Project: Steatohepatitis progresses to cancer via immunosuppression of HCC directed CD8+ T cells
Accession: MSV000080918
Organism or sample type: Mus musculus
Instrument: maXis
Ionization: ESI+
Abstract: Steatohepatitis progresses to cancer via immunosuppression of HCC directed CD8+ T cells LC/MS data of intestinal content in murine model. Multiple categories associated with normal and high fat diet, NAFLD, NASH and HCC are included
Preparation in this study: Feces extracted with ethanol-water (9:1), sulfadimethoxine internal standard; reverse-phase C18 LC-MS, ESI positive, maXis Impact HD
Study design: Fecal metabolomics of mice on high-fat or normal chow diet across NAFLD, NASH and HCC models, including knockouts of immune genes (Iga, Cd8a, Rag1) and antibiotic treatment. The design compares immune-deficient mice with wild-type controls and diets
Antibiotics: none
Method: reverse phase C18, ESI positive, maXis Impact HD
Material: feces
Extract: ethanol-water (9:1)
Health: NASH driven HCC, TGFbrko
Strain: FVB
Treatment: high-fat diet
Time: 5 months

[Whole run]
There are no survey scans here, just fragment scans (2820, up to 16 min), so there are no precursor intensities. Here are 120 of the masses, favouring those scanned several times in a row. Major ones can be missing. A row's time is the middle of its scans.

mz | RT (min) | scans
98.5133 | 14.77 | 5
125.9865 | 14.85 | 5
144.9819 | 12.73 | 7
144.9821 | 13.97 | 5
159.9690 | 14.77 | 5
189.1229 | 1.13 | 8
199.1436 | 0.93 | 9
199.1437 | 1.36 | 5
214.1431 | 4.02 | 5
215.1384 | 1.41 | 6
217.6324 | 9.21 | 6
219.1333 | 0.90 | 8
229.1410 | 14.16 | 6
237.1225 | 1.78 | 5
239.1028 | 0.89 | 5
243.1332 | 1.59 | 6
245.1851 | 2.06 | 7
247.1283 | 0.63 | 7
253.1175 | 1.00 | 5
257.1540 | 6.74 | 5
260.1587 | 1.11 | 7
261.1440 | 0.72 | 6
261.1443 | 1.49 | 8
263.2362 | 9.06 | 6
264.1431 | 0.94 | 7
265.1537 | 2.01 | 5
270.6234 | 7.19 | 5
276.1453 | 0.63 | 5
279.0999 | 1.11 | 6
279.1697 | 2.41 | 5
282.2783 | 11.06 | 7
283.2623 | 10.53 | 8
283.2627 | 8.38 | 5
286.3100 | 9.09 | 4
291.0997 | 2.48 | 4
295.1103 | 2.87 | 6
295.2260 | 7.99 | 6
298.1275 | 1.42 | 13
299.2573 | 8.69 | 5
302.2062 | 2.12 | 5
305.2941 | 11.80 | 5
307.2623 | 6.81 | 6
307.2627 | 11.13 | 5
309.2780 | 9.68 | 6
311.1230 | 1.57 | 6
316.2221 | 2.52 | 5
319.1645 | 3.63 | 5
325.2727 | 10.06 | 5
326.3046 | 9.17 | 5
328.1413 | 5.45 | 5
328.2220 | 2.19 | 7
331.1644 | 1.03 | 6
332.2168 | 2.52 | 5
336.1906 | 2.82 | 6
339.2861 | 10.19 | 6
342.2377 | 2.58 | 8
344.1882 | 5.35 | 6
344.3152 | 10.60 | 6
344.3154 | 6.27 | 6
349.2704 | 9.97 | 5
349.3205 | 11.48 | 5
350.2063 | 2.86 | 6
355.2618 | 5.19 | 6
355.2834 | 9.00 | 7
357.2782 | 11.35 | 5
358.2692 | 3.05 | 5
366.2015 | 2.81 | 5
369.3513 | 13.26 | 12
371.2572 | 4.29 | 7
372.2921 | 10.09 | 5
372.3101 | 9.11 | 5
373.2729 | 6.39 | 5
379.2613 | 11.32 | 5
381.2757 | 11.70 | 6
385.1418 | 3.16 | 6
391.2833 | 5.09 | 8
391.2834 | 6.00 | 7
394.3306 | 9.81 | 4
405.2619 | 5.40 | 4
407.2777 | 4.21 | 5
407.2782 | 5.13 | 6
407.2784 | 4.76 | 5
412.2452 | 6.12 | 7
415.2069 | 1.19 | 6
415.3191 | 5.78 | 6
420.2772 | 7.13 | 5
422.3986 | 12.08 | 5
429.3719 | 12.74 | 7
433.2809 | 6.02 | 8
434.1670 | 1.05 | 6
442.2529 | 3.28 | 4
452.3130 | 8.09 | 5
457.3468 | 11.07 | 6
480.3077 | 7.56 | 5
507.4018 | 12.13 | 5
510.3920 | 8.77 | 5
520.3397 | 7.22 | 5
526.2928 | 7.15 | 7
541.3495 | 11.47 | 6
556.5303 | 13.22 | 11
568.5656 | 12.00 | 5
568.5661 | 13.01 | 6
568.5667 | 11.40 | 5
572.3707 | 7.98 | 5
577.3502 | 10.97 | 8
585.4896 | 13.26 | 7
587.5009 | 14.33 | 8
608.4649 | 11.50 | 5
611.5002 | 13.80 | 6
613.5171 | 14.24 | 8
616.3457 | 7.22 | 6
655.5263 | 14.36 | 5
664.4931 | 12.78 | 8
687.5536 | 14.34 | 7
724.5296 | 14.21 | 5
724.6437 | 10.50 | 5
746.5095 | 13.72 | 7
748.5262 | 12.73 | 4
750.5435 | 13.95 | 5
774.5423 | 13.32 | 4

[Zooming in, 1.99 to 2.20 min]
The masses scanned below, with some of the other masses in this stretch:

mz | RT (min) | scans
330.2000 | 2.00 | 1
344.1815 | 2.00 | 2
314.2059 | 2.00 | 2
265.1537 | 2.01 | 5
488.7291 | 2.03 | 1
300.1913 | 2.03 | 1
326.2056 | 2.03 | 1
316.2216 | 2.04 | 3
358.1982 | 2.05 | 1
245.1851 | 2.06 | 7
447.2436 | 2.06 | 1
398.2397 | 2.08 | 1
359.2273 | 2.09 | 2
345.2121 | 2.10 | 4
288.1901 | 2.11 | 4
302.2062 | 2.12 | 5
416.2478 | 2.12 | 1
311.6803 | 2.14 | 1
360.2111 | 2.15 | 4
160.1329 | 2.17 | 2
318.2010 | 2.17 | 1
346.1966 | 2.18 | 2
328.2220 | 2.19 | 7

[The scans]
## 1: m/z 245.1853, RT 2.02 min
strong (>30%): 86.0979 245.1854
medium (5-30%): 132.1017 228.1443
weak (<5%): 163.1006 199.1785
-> Ion formula C12H25N2O3+; adduct and structure open. This scan alone may not settle the call.

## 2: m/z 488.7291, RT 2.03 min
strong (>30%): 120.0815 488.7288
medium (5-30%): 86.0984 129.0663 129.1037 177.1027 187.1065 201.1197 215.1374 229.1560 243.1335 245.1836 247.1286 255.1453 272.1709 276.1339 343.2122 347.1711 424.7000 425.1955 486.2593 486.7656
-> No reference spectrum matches. No formula scored well. Fragments with one fitting formula: 129.0663 C5H9N2O2+, 120.0815 C8H10N+. Possible markers: 120.0815 (phenylalanine immonium).

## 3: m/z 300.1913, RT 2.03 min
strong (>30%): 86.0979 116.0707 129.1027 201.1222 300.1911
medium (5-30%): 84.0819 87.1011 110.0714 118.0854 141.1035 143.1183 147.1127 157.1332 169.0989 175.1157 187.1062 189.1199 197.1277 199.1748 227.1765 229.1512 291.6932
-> Ion formula C14H26N3O4+; adduct and structure open. This scan alone may not settle the call.

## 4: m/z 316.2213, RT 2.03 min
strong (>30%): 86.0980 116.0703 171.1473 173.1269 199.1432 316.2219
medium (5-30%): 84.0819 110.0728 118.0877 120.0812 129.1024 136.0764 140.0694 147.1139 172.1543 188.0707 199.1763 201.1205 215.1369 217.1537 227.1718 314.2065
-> Best ion formula, uncertain: C15H30N3O4+. This scan alone may not settle the call.

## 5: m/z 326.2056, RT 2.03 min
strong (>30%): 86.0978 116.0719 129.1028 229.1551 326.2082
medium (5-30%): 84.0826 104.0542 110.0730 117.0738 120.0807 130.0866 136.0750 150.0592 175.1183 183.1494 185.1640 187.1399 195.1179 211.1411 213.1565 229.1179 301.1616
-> Best ion formula, uncertain: C16H28N3O4+. This scan alone may not settle the call.

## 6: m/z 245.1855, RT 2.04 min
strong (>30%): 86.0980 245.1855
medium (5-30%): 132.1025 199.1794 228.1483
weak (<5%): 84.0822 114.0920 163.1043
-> Ion formula C12H25N2O3+; adduct and structure open. This scan alone may not settle the call.

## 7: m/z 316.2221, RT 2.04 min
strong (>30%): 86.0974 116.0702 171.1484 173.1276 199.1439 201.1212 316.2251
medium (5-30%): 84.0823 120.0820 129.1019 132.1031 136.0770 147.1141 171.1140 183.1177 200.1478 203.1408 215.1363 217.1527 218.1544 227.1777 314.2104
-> Best ion formula, uncertain: C15H30N3O4+. This scan alone may not settle the call.

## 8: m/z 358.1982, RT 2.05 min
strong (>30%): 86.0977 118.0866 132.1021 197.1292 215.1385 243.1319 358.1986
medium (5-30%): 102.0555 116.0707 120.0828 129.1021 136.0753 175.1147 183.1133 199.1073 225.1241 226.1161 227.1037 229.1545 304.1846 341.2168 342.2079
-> Best ion formula, uncertain: C16H28N3O6+.
Peak assignments:
  102.0555: C4H8NO2+
  116.0707: C5H10NO2+
  118.0866: C5H12NO2+
  129.1021: C6H13N2O+
  132.1021: C6H14NO2+
  136.0753: C8H10NO+
  183.1133: C9H15N2O2+ loss of C7H13NO4
  197.1292: C10H17N2O2+ loss of C6H11NO4
  199.1073: C9H15N2O3+ loss of C7H13NO3
  215.1385: C10H19N2O3+ loss of C6H9NO3
  225.1241: C11H17N2O3+ loss of C5H11NO3
  227.1037: C10H15N2O4+ loss of C6H13NO2
  229.1545: C11H21N2O3+ loss of C5H7NO3
  358.1986: precursor

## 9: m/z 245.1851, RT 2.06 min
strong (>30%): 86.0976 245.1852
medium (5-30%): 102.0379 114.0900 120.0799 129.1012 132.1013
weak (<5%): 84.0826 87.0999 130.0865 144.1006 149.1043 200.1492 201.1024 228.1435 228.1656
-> Ion C12H25N2O3+, likely [M+H]+ of C12H24N2O3; structure open. Likely class: Carboxylic acids and derivatives.
Structure candidates for C12H24N2O3 [M+H]+, most likely first:
  Leucylleucine, CC(C)CC(N)C(=O)NC(CC(C)C)C(=O)O (0.21)
  H-Leu-Ile-OH, CCC(C)C(NC(=O)C(N)CC(C)C)C(=O)O (0.07)
  not listed (0.72)
Peak assignments:
  86.0976: C5H12N+ loss of C7H13NO3
  130.0865: C6H12NO2+ loss of C6H13NO
  132.1013: C6H14NO2+ loss of C6H11NO
  245.1852: precursor

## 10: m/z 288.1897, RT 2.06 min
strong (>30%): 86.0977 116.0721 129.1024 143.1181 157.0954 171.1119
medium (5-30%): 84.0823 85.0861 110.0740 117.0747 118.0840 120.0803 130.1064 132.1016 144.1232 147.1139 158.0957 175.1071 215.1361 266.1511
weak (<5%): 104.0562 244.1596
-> Best ion formula, uncertain: C13H26N3O4+. This scan alone may not settle the call.

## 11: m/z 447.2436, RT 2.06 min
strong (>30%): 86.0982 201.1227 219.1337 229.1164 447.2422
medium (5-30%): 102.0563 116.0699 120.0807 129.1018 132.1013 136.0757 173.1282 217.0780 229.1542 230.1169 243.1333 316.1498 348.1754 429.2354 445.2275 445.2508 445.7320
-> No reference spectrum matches. No formula scored well. Losses from the precursor: H2O to 429.2354. Fragments with one fitting formula: 120.0807 C8H10N+. Possible markers: 120.0807 (phenylalanine immonium).

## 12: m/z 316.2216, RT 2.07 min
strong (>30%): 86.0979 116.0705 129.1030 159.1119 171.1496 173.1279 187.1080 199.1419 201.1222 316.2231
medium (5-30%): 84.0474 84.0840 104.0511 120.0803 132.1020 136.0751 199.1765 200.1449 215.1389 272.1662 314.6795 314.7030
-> Best ion formula, uncertain: C15H30N3O4+. This scan alone may not settle the call.

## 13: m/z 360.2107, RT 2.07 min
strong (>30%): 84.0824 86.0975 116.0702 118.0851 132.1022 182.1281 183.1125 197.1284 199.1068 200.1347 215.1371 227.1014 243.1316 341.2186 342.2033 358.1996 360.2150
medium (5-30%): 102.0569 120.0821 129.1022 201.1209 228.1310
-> Best ion formula, uncertain: C16H30N3O6+. This scan alone may not settle the call.

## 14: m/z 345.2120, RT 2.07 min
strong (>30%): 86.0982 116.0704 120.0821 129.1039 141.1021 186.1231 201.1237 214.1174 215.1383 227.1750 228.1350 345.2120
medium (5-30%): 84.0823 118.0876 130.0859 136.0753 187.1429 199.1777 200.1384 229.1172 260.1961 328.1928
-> Ion C15H29N4O5+, likely [M+H]+ of C15H28N4O5; structure open.
Structure candidates for C15H28N4O5 [M+H]+, most likely first:
  Asn-Val-Ile, CCC(C)C(NC(=O)C(NC(=O)C(N)CC(N)=O)C(C)C)C(=O)O (0.07)
  Asn-Val-Leu, CC(C)CC(NC(=O)C(NC(=O)C(N)CC(N)=O)C(C)C)C(=O)O (0.05)
  Asn-Ile-Val, CCC(C)C(NC(=O)C(N)CC(N)=O)C(=O)NC(C(=O)O)C(C)C (0.03)
  not listed (0.85)
Peak assignments:
  116.0704: C5H10NO2+
  130.0859: C6H12NO2+
  136.0753: C8H10NO+
  141.1021: C7H13N2O+
  186.1231: C8H16N3O2+ loss of C7H13NO3
  201.1237: C9H17N2O3+ loss of C6H12N2O2
  215.1383: C10H19N2O3+ loss of C5H10N2O2
  227.1750: C12H23N2O2+ loss of C3H6N2O3
  228.1350: C10H18N3O3+ loss of C5H11NO2
  260.1961: C12H26N3O3+ loss of C3H3NO2
  345.2120: precursor

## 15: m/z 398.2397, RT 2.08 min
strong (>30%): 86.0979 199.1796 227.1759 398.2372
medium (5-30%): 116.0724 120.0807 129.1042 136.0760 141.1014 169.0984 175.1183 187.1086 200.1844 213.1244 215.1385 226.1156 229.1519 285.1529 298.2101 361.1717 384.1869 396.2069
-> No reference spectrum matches. No formula scored well. Fragments with one fitting formula: 136.0760 C8H10NO+, 120.0807 C8H10N+. Possible markers: 120.0807 (phenylalanine immonium).

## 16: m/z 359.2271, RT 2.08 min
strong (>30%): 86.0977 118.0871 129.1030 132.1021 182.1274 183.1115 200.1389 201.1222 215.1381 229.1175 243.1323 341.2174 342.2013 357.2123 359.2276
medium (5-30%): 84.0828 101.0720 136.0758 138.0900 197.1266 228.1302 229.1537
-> Ion C16H31N4O5+, likely [M+H]+ of C16H30N4O5; structure open.

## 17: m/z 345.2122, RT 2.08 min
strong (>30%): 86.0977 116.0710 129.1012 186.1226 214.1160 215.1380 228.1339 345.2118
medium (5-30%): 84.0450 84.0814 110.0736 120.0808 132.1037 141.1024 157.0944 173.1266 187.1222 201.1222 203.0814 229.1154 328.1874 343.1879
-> Ion formula C15H29N4O5+; adduct and structure open. This scan alone may not settle the call.

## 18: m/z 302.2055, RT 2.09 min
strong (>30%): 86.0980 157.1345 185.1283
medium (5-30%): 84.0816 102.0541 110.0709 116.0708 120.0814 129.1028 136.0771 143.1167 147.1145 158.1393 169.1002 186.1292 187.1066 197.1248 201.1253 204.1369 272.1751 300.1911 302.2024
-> Ion C14H28N3O4+, likely [M+H]+ of C14H27N3O4; structure open. This scan alone may not settle the call.
Structure candidates for C14H27N3O4 [M+H]+, most likely first:
  Ala-Leu-Val, CC(C)CC(NC(=O)C(C)N)C(=O)NC(C(=O)O)C(C)C (0.16)
  Ala-Ile-Val, CCC(C)C(NC(=O)C(C)N)C(=O)NC(C(=O)O)C(C)C (0.08)
  Ala-Val-Leu, CC(C)CC(NC(=O)C(NC(=O)C(C)N)C(C)C)C(=O)O (0.03)
  not listed (0.73)
Peak assignments:
  84.0816: C5H10N+
  110.0709: C5H8N3+ loss of C9H20O4
  116.0708: C5H10NO2+ loss of C9H18N2O2
  120.0814: C8H10N+
  129.1028: C6H13N2O+ loss of C8H15NO3
  157.1345: C8H17N2O+ loss of C6H11NO3
  185.1283: C9H17N2O2+ loss of C5H11NO2

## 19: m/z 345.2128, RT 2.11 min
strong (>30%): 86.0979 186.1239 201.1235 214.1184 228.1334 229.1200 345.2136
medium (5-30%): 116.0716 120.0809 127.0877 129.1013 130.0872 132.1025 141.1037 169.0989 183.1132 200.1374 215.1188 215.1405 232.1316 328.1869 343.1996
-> Ion C15H29N4O5+, likely [M+H]+ of C15H28N4O5; structure open.
Peak assignments:
  116.0716: C5H10NO2+
  120.0809: C8H10N+
  127.0877: C6H11N2O+
  130.0872: C6H12NO2+
  132.1025: C6H14NO2+
  183.1132: C9H15N2O2+ loss of C6H14N2O3
  186.1239: C8H16N3O2+ loss of C7H13NO3
  201.1235: C9H17N2O3+ loss of C6H12N2O2
  214.1184: C9H16N3O3+ loss of C6H13NO2
  215.1405: C10H19N2O3+ loss of C5H10N2O2
  328.1869: C15H26N3O5+ loss of NH3
  345.2136: precursor

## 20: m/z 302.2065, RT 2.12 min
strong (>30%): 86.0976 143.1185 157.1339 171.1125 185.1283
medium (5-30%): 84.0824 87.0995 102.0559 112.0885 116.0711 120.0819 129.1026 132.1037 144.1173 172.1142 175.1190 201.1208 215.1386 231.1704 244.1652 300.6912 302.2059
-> Ion C14H28N3O4+, likely [M+H]+ of C14H27N3O4; structure open.
Structure candidates for C14H27N3O4 [M+H]+, most likely first:
  Ala-Leu-Val, CC(C)CC(NC(=O)C(C)N)C(=O)NC(C(=O)O)C(C)C (0.17)
  Ala-Ile-Val, CCC(C)C(NC(=O)C(C)N)C(=O)NC(C(=O)O)C(C)C (0.09)
  Ala-Val-Leu, CC(C)CC(NC(=O)C(NC(=O)C(C)N)C(C)C)C(=O)O (0.03)
  not listed (0.71)
Peak assignments:
  86.0976: C5H12N+
  102.0559: C4H8NO2+
  116.0711: C5H10NO2+ loss of C9H18N2O2
  120.0819: C8H10N+
  129.1026: C6H13N2O+ loss of C8H15NO3
  143.1185: C7H15N2O+ loss of C7H13NO3
  157.1339: C8H17N2O+ loss of C6H11NO3
  171.1125: C8H15N2O2+ loss of C6H13NO2
  185.1283: C9H17N2O2+ loss of C5H11NO2
  215.1386: C10H19N2O3+ loss of C4H9NO
  231.1704: C11H23N2O3+ loss of C3H5NO
  244.1652: C11H22N3O3+ loss of C3H6O
  302.2059: precursor

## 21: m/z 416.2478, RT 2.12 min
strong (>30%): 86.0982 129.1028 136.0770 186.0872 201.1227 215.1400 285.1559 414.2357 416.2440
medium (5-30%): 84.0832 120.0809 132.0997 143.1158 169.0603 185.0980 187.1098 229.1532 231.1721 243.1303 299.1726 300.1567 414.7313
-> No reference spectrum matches. No formula scored well. Fragments with one fitting formula: 169.0603 C7H9N2O3+, 129.1028 C6H13N2O+, 120.0809 C8H10N+. Possible markers: 120.0809 (phenylalanine immonium).

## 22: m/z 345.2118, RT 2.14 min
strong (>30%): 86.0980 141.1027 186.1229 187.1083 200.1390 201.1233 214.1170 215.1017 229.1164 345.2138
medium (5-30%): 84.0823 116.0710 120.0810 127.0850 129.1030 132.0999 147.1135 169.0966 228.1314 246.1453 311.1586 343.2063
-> Ion formula C15H29N4O5+; adduct and structure open. This scan alone may not settle the call.

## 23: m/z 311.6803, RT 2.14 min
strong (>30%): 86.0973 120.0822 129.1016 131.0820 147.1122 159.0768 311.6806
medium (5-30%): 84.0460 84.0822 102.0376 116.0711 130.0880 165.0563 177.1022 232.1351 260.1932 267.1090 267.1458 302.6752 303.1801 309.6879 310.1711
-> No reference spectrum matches. No formula scored well. Fragments with one fitting formula: 86.0973 C5H12N+. Possible markers: 86.0973 (leucine or isoleucine immonium).

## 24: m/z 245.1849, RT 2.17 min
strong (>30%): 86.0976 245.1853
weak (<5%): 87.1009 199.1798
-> Ion C12H25N2O3+, likely [M+H]+ of C12H24N2O3; structure open. Likely class: Carboxylic acids and derivatives. This scan alone may not settle the call.
Structure candidates for C12H24N2O3 [M+H]+, most likely first:
  Leucylleucine, CC(C)CC(N)C(=O)NC(CC(C)C)C(=O)O (0.06)
  H-Leu-Ile-OH, CCC(C)C(NC(=O)C(N)CC(C)C)C(=O)O (0.06)
  not listed (0.88)
Peak assignments:
  86.0976: C5H12N+ loss of C7H13NO3
  245.1853: precursor

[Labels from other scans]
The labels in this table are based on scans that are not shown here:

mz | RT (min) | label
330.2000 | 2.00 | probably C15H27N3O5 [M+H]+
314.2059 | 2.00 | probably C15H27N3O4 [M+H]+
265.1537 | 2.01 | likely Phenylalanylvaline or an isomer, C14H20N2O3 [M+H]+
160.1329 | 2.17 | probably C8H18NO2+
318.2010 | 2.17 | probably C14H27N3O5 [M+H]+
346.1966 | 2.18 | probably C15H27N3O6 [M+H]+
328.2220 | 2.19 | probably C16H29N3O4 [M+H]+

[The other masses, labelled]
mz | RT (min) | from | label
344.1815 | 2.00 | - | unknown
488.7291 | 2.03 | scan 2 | unknown
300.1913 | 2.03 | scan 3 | probably C14H26N3O4+
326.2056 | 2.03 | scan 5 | tentatively C16H28N3O4+
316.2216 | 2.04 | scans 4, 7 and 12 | tentatively C15H30N3O4+
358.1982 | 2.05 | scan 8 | tentatively C16H28N3O6+
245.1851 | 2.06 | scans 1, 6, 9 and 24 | probably C12H24N2O3 [M+H]+
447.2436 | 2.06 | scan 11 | unknown
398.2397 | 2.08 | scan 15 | unknown
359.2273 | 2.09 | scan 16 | probably C16H30N4O5 [M+H]+
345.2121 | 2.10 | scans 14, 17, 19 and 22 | probably C15H28N4O5 [M+H]+
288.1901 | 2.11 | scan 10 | tentatively C13H26N3O4+
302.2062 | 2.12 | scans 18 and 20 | probably C14H27N3O4 [M+H]+
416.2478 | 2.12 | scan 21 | unknown
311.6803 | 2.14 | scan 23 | unknown
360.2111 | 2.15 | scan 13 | tentatively C16H30N3O6+